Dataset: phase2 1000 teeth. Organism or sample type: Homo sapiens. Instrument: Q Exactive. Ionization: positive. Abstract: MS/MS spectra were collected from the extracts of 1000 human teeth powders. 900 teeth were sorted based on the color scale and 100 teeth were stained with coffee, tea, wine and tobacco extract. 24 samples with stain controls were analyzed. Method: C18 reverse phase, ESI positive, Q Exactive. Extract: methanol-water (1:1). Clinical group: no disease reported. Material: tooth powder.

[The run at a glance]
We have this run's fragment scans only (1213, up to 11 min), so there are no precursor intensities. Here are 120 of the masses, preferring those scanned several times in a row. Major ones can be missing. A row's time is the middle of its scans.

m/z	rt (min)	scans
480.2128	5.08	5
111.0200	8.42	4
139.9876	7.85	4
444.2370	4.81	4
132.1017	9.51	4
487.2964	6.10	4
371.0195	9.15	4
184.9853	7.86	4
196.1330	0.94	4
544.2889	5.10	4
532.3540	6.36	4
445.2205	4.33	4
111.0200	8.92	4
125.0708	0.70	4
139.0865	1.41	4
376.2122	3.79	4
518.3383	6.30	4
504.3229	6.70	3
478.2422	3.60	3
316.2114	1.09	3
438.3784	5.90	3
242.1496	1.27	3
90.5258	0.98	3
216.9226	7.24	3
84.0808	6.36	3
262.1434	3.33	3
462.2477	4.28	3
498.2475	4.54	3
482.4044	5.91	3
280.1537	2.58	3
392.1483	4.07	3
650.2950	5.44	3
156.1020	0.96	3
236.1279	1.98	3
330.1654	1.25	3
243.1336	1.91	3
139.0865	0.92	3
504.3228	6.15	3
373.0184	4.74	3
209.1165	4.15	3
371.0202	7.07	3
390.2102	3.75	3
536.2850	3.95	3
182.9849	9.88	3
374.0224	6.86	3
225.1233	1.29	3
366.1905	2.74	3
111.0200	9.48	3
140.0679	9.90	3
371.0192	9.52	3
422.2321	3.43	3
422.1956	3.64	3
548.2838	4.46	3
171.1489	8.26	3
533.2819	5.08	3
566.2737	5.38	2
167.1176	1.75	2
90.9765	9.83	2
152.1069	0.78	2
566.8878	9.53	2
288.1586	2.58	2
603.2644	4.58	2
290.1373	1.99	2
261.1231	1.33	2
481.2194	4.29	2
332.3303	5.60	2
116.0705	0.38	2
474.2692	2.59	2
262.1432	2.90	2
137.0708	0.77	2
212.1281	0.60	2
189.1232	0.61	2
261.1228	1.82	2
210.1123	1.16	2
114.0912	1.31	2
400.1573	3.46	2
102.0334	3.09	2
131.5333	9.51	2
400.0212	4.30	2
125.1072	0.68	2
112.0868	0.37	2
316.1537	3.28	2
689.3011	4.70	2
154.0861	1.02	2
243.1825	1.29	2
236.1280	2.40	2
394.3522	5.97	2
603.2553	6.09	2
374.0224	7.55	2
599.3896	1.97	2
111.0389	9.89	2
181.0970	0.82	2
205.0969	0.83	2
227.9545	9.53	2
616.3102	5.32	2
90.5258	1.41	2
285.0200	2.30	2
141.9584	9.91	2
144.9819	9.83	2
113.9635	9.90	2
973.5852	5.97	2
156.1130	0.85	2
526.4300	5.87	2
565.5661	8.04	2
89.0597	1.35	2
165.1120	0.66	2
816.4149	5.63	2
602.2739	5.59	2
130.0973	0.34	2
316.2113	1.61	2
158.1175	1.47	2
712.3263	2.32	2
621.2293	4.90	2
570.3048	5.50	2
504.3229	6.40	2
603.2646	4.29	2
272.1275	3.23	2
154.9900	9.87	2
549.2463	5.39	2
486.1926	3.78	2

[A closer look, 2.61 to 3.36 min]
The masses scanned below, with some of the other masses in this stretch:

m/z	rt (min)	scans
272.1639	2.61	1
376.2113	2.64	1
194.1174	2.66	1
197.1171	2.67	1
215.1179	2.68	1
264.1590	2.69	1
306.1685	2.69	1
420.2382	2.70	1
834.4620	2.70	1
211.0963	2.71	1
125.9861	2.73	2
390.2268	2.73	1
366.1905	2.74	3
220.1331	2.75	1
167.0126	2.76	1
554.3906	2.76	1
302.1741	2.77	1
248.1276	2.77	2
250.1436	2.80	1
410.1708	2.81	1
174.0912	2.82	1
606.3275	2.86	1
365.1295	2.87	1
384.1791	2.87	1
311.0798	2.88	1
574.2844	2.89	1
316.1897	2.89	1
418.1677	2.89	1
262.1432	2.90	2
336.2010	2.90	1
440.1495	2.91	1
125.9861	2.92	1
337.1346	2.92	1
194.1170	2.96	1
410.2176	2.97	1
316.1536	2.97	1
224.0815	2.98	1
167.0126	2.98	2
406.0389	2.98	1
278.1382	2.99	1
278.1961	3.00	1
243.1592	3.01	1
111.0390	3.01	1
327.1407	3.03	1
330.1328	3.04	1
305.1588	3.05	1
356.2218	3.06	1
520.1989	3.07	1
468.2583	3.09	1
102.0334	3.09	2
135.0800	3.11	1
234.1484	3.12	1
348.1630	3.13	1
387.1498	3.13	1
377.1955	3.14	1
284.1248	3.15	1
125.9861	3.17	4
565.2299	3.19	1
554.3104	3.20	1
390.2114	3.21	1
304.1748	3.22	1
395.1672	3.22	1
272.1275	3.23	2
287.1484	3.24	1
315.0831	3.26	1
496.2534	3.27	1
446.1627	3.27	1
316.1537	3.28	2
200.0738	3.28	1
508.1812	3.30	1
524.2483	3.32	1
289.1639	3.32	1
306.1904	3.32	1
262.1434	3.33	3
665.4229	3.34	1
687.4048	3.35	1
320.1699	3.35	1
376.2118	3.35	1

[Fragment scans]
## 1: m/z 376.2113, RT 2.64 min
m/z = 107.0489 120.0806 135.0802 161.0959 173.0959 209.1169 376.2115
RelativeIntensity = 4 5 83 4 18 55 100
Ion formula C21H30NO5+; adduct and structure open. Confidence 1.00. Likely class: Benzene and substituted derivatives.
Peaks: 376.2115 C21H30NO5+ precursor | 209.1169 C12H17O3+ | 173.0959 C12H13O+ | 161.0959 C11H13O+ | 135.0802 C9H11O+ | 120.0806 C8H10N+ | 107.0489 C7H7O+

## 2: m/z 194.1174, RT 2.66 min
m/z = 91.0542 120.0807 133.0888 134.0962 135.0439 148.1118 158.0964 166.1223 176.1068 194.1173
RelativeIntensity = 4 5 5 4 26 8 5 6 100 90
Ion formula C11H16NO2+; adduct and structure open. Confidence 0.99.
Peaks: 194.1173 C11H16NO2+ precursor | 176.1068 C11H14NO+ loss of H2O | 166.1223 C10H16NO+ loss of CO | 158.0964 C11H12N+ loss of 2 H2O | 148.1118 C10H14N+ loss of CH2O2 | 135.0439 C8H7O2+ loss of C3H9N | 134.0962 C9H12N+ loss of C2H4O2 | 120.0807 C8H10N+ loss of C3H6O2 | 91.0542 C7H7+

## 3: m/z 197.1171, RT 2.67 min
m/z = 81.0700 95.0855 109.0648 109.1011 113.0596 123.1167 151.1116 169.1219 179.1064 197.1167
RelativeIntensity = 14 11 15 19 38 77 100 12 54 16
Ion formula C11H17O3+; adduct and structure open. Confidence 1.00.
Peaks: 197.1167 C11H17O3+ precursor | 179.1064 C11H15O2+ loss of H2O | 169.1219 C10H17O2+ loss of CO | 151.1116 C10H15O+ loss of CH2O2 | 123.1167 C9H15+ loss of C2H2O3 | 113.0596 C6H9O2+ loss of C5H8O | 109.1011 C8H13+ loss of C3H4O3 | 109.0648 C7H9O+ loss of C4H8O2 | 95.0855 C7H11+ | 81.0700 C6H9+

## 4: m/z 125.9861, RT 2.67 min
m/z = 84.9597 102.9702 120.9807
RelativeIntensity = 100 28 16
Likely calcium adduct ion: CaC3H4NO2+. Confidence 0.65.

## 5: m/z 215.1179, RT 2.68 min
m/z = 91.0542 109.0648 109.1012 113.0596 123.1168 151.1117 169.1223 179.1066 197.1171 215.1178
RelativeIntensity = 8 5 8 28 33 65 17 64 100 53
Ion formula probably C13H15N2O+. This scan alone may not settle the call. Some main peaks are unassigned, so the spectrum may be mixed.

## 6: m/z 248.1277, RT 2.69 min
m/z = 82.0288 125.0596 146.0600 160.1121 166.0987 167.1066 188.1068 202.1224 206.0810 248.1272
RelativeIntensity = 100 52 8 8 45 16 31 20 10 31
Likely formula C14H17NO3 ([M+H]+, ion C14H18NO3+). Confidence 0.95.
Peaks: 248.1272 C14H18NO3+ precursor | 206.0810 C11H12NO3+ loss of C3H6 | 202.1224 C13H16NO+ loss of CH2O2 | 188.1068 C12H14NO+ loss of C2H4O2 | 167.1066 C10H15O2+ loss of C4H3NO | 166.0987 C10H14O2+• | 160.1121 C11H14N+ loss of C3H4O3 | 146.0600 C9H8NO+ | 125.0596 C7H9O2+ | 82.0288 C4H4NO+

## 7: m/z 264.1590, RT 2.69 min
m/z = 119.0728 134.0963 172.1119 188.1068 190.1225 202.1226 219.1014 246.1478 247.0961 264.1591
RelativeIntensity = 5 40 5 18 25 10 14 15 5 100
Ion formula C15H22NO3+; adduct and structure open. Confidence 1.00.
Peaks: 264.1591 C15H22NO3+ precursor | 246.1478 C15H20NO2+ loss of H2O | 219.1014 C13H15O3+ loss of C2H7N | 202.1226 C13H16NO+ loss of C2H6O2 | 190.1225 C12H16NO+ loss of C3H6O2 | 188.1068 C12H14NO+ loss of C3H8O2 | 172.1119 C12H14N+ loss of C3H8O3 | 134.0963 C9H12N+ | 119.0728 C8H9N+•

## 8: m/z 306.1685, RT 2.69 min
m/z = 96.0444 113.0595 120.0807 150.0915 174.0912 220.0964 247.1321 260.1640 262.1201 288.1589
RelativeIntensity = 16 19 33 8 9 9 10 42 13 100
Likely formula C17H23NO4 ([M+H]+, ion C17H24NO4+). Confidence 0.84.
Peaks: 288.1589 C17H22NO3+ loss of H2O | 262.1201 C15H18O4+• | 260.1640 C16H22NO2+ loss of CH2O2 | 247.1321 C15H19O3+ loss of C2H5NO | 220.0964 C12H14NO3+ loss of C5H10O | 174.0912 C11H12NO+ | 150.0915 C9H12NO+ | 120.0807 C8H10N+ | 113.0595 C6H9O2+ | 96.0444 C5H6NO+

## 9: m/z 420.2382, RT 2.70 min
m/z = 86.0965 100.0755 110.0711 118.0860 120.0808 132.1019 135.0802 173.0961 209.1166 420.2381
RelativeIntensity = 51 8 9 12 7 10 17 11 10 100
Likely formula C23H33NO6 ([M+H]+, ion C23H34NO6+). Confidence 0.73.
Candidates for C23H33NO6 [M+H]+, with the chance of each: 0.11 CC(C)(c1ccc(OCC(O)CO)cc1)c1ccc(OCC(O)CNCCO)cc1 (in silico) | 0.89 something else
Peaks: 420.2381 C23H34NO6+ precursor | 209.1166 C12H17O3+ | 173.0961 C12H13O+ | 135.0802 C9H11O+ | 132.1019 C6H14NO2+ | 120.0808 C8H10N+ | 118.0860 C5H12NO2+ | 100.0755 C5H10NO+ | 86.0965 C5H12N+

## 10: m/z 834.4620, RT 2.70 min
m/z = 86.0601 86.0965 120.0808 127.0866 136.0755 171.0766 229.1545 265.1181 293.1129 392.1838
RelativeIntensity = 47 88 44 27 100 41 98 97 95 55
Fragments with one fitting formula: 127.0866 C6H11N2O+, 120.0808 C8H10N+, 86.0965 C5H12N+, 86.0601 C4H8NO+. Often a marker: 120.0808 (phenylalanine immonium), 86.0965 (leucine or isoleucine immonium); isomers are possible.

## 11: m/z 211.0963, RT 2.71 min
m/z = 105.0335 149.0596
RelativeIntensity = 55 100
Likely 2-(2-Hydroxyethoxy)ethyl benzoate, O=C(OCCOCCO)c1ccccc1 (C11H14O4, [M+H]+). Confidence 0.75. Likely class: Benzene and substituted derivatives.
Candidates for C11H14O4 [M+H]+, with the chance of each: 0.75 2-(2-Hydroxyethoxy)ethyl benzoate, O=C(OCCOCCO)c1ccccc1 | 0.25 something else
Peaks: 149.0596 C9H9O2+ (piece *CCOC(=O)c1ccccc1) | 105.0335 C7H5O+ benzoyl

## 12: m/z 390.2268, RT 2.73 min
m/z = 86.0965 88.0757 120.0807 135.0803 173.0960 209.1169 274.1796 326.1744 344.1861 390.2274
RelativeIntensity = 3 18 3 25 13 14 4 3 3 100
Ion formula C22H32NO5+; adduct and structure open. Confidence 1.00. Likely class: Benzene and substituted derivatives.
Peaks: 390.2274 C22H32NO5+ precursor | 344.1861 C20H26NO4+ loss of C2H6O | 326.1744 C20H24NO3+ | 274.1796 C17H24NO2+ | 209.1169 C12H17O3+ | 173.0960 C12H13O+ | 135.0803 C9H11O+ | 120.0807 C8H10N+ | 88.0757 C4H10NO+ | 86.0965 C5H12N+

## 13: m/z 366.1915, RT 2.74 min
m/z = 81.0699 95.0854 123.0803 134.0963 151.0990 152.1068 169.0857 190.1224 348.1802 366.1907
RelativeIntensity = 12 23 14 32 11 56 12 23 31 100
Likely formula C19H27NO6 ([M+H]+, ion C19H28NO6+). Confidence 0.84.
Peaks: 366.1907 C19H28NO6+ precursor | 348.1802 C19H26NO5+ loss of H2O | 190.1224 C12H16NO+ | 169.0857 C9H13O3+ | 152.1068 C9H14NO+ | 151.0990 C9H13NO+• | 134.0963 C9H12N+ | 123.0803 C8H11O+ | 95.0854 C7H11+ | 81.0699 C6H9+

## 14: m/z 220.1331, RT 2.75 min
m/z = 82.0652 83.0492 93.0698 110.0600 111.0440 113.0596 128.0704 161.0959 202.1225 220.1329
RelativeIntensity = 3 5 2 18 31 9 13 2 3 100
Ion formula C13H18NO2+; adduct and structure open. Confidence 0.99.
Peaks: 220.1329 C13H18NO2+ precursor | 202.1225 C13H16NO+ loss of H2O | 161.0959 C11H13O+ loss of C2H5NO | 128.0704 C6H10NO2+ loss of C7H8 | 113.0596 C6H9O2+ | 111.0440 C6H7O2+ | 110.0600 C6H8NO+ | 93.0698 C7H9+ | 83.0492 C5H7O+ | 82.0652 C5H8N+

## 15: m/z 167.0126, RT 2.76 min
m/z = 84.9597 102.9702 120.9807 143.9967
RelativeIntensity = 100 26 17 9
Likely inorganic or metal-containing ion. Confidence 0.80.

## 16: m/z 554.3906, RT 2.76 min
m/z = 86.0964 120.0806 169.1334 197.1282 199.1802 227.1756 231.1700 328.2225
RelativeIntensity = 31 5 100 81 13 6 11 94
Likely formula C28H51N5O6 ([M+H]+, ion C28H52N5O6+). Confidence 0.99.
Peaks: 328.2225 C16H30N3O4+ | 231.1700 C11H23N2O3+ | 227.1756 C12H23N2O2+ | 199.1802 C11H23N2O+ | 197.1282 C10H17N2O2+ | 169.1334 C9H17N2O+ | 120.0806 C8H10N+ | 86.0964 C5H12N+

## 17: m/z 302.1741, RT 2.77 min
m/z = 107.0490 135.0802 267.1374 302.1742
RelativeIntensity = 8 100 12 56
Ion formula C18H24NO3+; adduct and structure open. Confidence 1.00. Likely class: Benzene and substituted derivatives.
Peaks: 302.1742 C18H24NO3+ precursor | 267.1374 C18H19O2+ loss of H2O + NH3 | 135.0802 C9H11O+ | 107.0490 C7H7O+

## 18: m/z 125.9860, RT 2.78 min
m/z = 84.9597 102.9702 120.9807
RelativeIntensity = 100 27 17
Likely calcium adduct ion: CaC3H4NO2+. Confidence 0.65.

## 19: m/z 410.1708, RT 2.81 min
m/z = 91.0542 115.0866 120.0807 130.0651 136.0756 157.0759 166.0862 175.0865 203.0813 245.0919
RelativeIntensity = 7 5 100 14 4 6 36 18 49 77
Likely formula C22H23N3O5 ([M+H]+, ion C22H24N3O5+). Confidence 0.81. Likely class: Carboxylic acids and derivatives.
Candidates for C22H23N3O5 [M+H]+, with the chance of each: 0.17 O=C(CC1NC(=O)C(Cc2ccccc2)NC1=O)NC(Cc1ccccc1)C(=O)O (in silico) | 0.83 something else
Peaks: 245.0919 C13H13N2O3+ | 203.0813 C11H11N2O2+ | 175.0865 C10H11N2O+ | 166.0862 C9H12NO2+ | 157.0759 C10H9N2+ | 136.0756 C8H10NO+ | 130.0651 C9H8N+ | 120.0807 C8H10N+ | 115.0866 C5H11N2O+ | 91.0542 C7H7+

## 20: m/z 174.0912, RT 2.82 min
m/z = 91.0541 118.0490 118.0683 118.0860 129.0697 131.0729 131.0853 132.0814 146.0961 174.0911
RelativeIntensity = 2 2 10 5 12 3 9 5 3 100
Likely formula C11H11NO ([M+H]+, ion C11H12NO+). Confidence 0.73.
Peaks: 174.0911 C11H12NO+ precursor | 146.0961 C10H12N+ loss of CO | 132.0814 C9H10N+ loss of C2H2O | 131.0853 C10H11+ loss of HNCO | 129.0697 C10H9+ loss of CH3NO | 91.0541 C7H7+ loss of C4H5NO

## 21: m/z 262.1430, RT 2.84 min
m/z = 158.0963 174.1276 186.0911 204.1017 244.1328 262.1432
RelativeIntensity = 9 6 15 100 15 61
Likely formula C15H19NO3 ([M+H]+, ion C15H20NO3+). Confidence 0.92.
Peaks: 262.1432 C15H20NO3+ precursor | 244.1328 C15H18NO2+ loss of H2O | 204.1017 C12H14NO2+ loss of C3H6O | 186.0911 C12H12NO+ loss of C3H8O2 | 174.1276 C12H16N+ loss of C3H4O3 | 158.0963 C11H12N+

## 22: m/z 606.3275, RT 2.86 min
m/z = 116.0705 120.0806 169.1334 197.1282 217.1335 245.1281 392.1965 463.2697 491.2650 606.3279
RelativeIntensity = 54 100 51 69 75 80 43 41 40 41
Likely formula C33H43N5O6 ([M+H]+, ion C33H44N5O6+). Confidence 1.00. Likely class: Polypeptides.
Candidates for C33H43N5O6 [M+H]+, with the chance of each: 0.22 CC(C)C(N)C(=O)N1CCCC1C(=O)NC(Cc1ccccc1)C(=O)NC(Cc1ccccc1)C(=O)N1CCCC1C(=O)O (in silico) | 0.78 something else
Peaks: 606.3279 C33H44N5O6+ precursor | 491.2650 C28H35N4O4+ | 463.2697 C27H35N4O3+ | 392.1965 C23H26N3O3+ | 245.1281 C14H17N2O2+ | 217.1335 C13H17N2O+ | 197.1282 C10H17N2O2+ | 169.1334 C9H17N2O+ | 120.0806 C8H10N+ | 116.0705 C5H10NO2+

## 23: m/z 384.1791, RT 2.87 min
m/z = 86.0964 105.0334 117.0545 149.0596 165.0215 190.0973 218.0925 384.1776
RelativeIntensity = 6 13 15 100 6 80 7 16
Ion formula probably C22H26NO5+. Confidence 0.87.
Peaks: 384.1776 C22H26NO5+ precursor | 149.0596 C9H9O2+ | 117.0545 C5H9O3+ | 105.0334 C7H5O+ | 86.0964 C5H12N+

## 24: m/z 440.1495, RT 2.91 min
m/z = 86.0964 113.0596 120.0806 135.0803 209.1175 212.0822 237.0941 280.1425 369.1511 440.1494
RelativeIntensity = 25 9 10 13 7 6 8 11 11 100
Ranked ion formulas (unconfirmed): C15H26N3O12+ 0.57; C19H26N3O7S+ 0.22. Top candidate: [M+H]+ of C15H25N3O12. Under C15H26N3O12+: fragments: 369.1511 C13H25N2O10+, 212.0822 C12H10N3O+, 209.1175 C12H17O3+, 135.0803 C9H11O+, 120.0806 C8H10N+, 113.0596 C6H9O2+, 86.0964 C5H12N+.

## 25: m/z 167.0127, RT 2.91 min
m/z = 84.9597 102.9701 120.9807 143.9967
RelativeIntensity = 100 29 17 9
Likely inorganic or metal-containing ion. Confidence 0.80.

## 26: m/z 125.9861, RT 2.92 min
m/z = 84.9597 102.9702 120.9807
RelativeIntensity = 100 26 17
Likely calcium adduct ion: CaC3H4NO2+. Confidence 0.65.

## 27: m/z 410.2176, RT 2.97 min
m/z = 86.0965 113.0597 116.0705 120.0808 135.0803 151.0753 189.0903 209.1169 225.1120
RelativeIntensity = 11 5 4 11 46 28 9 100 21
Likely formula C21H28O7 ([M+NH4]+, ion C21H32NO7+). Confidence 0.97.
Candidates for C21H28O7 [M+NH4]+, with the chance of each: 0.09 CC(C)(c1ccc(OCC(O)CO)cc1)c1ccc(OCC(O)COO)cc1 (in silico) | 0.03 CC(C)(c1ccc(OCC(O)CO)cc1)c1ccc(OCC(CO)OO)cc1 (in silico) | 0.03 CC(C)(c1ccc(OCC(O)CO)cc1)c1ccc(OCC(O)CO)cc1O (in silico) | 0.85 something else
Peaks: 225.1120 C12H17O4+ | 209.1169 C12H17O3+ | 189.0903 C12H13O2+ | 151.0753 C9H11O2+ | 135.0803 C9H11O+ | 113.0597 C6H9O2+

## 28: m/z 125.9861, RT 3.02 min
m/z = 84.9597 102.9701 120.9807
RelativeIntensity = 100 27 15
Likely calcium adduct ion: CaC3H4NO2+. Confidence 0.65.

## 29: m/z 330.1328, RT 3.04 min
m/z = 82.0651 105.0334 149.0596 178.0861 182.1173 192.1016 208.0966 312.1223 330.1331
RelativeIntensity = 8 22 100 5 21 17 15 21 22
Likely formula C18H19NO5 ([M+H]+, ion C18H20NO5+). Confidence 0.87.
Peaks: 330.1331 C18H20NO5+ precursor | 312.1223 C18H18NO4+ loss of H2O | 208.0966 C11H14NO3+ | 192.1016 C11H14NO2+ | 182.1173 C10H16NO2+ | 178.0861 C10H12NO2+ | 149.0596 C9H9O2+ | 105.0334 C7H5O+ | 82.0651 C5H8N+

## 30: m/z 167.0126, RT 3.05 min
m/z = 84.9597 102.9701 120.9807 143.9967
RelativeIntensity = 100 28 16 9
Likely inorganic or metal-containing ion. Confidence 0.80.

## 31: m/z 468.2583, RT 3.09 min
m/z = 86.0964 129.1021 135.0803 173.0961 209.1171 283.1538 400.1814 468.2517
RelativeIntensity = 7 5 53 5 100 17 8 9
Likely CC(C)(c1ccc(OCC(O)CO)cc1)c1ccc(OCC(O)COCC(O)CO)cc1 (C24H34O8, [M+NH4]+). Confidence 0.73. Likely class: Benzene and substituted derivatives.
Candidates for C24H34O8 [M+NH4]+, with the chance of each: 0.73 CC(C)(c1ccc(OCC(O)CO)cc1)c1ccc(OCC(O)COCC(O)CO)cc1 | 0.27 something else
Peaks: 283.1538 C15H23O5+ (piece *C(C)(C)c1ccc(OCC(O)COCC(O)CO)cc1) | 209.1171 C12H17O3+ (piece *C(C)(C)c1ccc(OCC(O)CO)cc1) | 173.0961 C12H13O+ | 135.0803 C9H11O+

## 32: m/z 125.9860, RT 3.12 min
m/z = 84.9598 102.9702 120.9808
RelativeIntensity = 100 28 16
Likely calcium adduct ion: CaC3H4NO2+. Confidence 0.65.

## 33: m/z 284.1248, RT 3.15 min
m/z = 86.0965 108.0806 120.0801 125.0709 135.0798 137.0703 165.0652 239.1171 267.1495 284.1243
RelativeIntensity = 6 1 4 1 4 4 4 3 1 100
Likely formula C15H19NO3 ([M+Na]+, ion C15H19NNaO3+). Another ion of the same compound would help confirm this. Confidence 0.81.
Peaks: 284.1243 C15H19NNaO3+ precursor | 135.0798 C9H11O+ | 120.0801 C8H10N+ | 108.0806 C7H10N+ | 86.0965 C5H12N+

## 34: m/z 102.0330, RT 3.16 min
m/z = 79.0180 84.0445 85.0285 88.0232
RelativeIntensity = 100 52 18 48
Fragments with one fitting formula: 85.0285 C4H5O2+.

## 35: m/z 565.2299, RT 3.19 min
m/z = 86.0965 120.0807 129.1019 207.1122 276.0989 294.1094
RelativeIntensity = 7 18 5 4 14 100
Fragments with one fitting formula: 120.0807 C8H10N+, 86.0965 C5H12N+. Often a marker: 120.0807 (phenylalanine immonium); isomers are possible.

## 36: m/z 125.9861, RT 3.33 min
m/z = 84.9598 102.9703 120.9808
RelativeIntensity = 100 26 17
Likely calcium adduct ion: CaC3H4NO2+. Confidence 0.65.

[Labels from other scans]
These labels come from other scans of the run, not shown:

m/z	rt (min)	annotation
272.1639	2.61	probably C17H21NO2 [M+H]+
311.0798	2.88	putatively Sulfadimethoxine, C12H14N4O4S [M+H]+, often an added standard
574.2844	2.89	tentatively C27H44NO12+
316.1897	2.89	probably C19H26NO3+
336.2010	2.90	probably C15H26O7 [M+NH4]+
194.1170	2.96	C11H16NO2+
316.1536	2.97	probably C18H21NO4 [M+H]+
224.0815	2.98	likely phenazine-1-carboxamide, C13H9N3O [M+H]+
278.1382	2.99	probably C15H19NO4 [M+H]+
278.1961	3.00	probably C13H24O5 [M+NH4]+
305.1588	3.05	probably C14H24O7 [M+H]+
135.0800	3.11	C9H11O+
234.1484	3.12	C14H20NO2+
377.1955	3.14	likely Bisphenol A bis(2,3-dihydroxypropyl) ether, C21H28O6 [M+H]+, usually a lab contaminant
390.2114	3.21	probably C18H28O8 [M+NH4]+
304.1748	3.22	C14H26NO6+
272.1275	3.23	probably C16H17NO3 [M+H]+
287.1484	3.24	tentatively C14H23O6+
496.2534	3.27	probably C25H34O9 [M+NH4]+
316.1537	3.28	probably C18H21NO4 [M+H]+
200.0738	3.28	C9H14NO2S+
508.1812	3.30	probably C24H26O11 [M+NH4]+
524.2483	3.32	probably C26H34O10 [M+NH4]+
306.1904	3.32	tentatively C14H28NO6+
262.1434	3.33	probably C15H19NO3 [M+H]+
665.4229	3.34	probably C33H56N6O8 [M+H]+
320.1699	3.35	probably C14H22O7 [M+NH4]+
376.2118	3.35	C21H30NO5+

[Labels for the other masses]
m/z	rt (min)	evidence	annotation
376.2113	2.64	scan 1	C21H30NO5+
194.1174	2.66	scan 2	C11H16NO2+
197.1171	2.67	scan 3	C11H17O3+
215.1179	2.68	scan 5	tentatively C13H15N2O+ (the spectrum may be mixed)
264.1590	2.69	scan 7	C15H22NO3+
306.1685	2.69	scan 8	probably C17H23NO4 [M+H]+
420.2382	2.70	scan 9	probably C23H33NO6 [M+H]+
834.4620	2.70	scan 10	unknown
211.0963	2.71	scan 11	likely 2-(2-Hydroxyethoxy)ethyl benzoate, C11H14O4 [M+H]+, usually a lab contaminant
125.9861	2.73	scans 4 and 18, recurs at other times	probably a calcium adduct ion (perhaps background, or a peak's tail)
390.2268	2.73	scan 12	C22H32NO5+
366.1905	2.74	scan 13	probably C19H27NO6 [M+H]+
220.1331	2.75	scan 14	C13H18NO2+
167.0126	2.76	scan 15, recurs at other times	probably an inorganic or metal-containing ion (perhaps background, or a peak's tail)
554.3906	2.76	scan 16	probably C28H51N5O6 [M+H]+
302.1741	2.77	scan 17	C18H24NO3+
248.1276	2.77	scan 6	probably C14H17NO3 [M+H]+
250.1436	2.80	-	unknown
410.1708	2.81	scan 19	probably C22H23N3O5 [M+H]+
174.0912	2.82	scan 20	probably C11H11NO [M+H]+
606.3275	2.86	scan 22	probably C33H43N5O6 [M+H]+
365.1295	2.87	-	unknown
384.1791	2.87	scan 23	tentatively C22H26NO5+
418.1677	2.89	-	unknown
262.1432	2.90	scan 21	probably C15H19NO3 [M+H]+
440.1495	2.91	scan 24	unknown
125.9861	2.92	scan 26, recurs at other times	probably a calcium adduct ion (perhaps background, or a peak's tail)
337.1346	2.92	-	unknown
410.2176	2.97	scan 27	probably C21H28O7 [M+NH4]+
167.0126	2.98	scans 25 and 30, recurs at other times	probably an inorganic or metal-containing ion (perhaps background, or a peak's tail)
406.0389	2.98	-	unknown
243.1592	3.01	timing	probably [M+H-H2O]+ of the molecule that gives 278.1961 (C13H24O5)
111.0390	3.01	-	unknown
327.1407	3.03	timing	probably [M+Na]+ of the molecule that gives 305.1588 (C14H24O7)
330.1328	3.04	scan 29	probably C18H19NO5 [M+H]+
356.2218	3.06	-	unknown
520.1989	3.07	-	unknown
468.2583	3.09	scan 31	likely CC(C)(c1ccc(OCC(O)CO)cc1)c1ccc(OCC(O)COCC(O)CO)cc1, C24H34O8 [M+NH4]+, usually a lab contaminant
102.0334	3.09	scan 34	unknown
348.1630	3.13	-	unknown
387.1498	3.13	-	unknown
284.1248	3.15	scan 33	probably C15H19NO3 [M+Na]+
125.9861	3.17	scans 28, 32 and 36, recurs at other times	probably a calcium adduct ion (perhaps background, or a peak's tail)
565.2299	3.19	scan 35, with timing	probably [2M+Na]+ of the molecule that gives 272.1275 (C16H17NO3)
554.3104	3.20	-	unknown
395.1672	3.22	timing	probably [M+Na]+ of the molecule that gives 390.2114 (C18H28O8)
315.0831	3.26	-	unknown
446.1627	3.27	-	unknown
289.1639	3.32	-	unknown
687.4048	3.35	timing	probably [M+Na]+ of the molecule that gives 665.4229 (C33H56N6O8)

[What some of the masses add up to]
- At 3.00 min, 2 masses probably come from one molecule, C13H24O5: 278.1961 [M+NH4]+ and 243.1592 [M+H-H2O]+.
- At 3.05 min, 2 masses probably come from one molecule, C14H24O7: 305.1588 [M+H]+ and 327.1407 [M+Na]+.
- At 3.21 min, 2 masses probably come from one molecule, C18H28O8: 390.2114 [M+NH4]+ and 395.1672 [M+Na]+.
- At 3.23 min, 2 masses probably come from one molecule, C16H17NO3: 272.1275 [M+H]+ and 565.2299 [2M+Na]+.
- At 3.34 min, 2 masses probably come from one molecule, C33H56N6O8: 665.4229 [M+H]+ and 687.4048 [M+Na]+.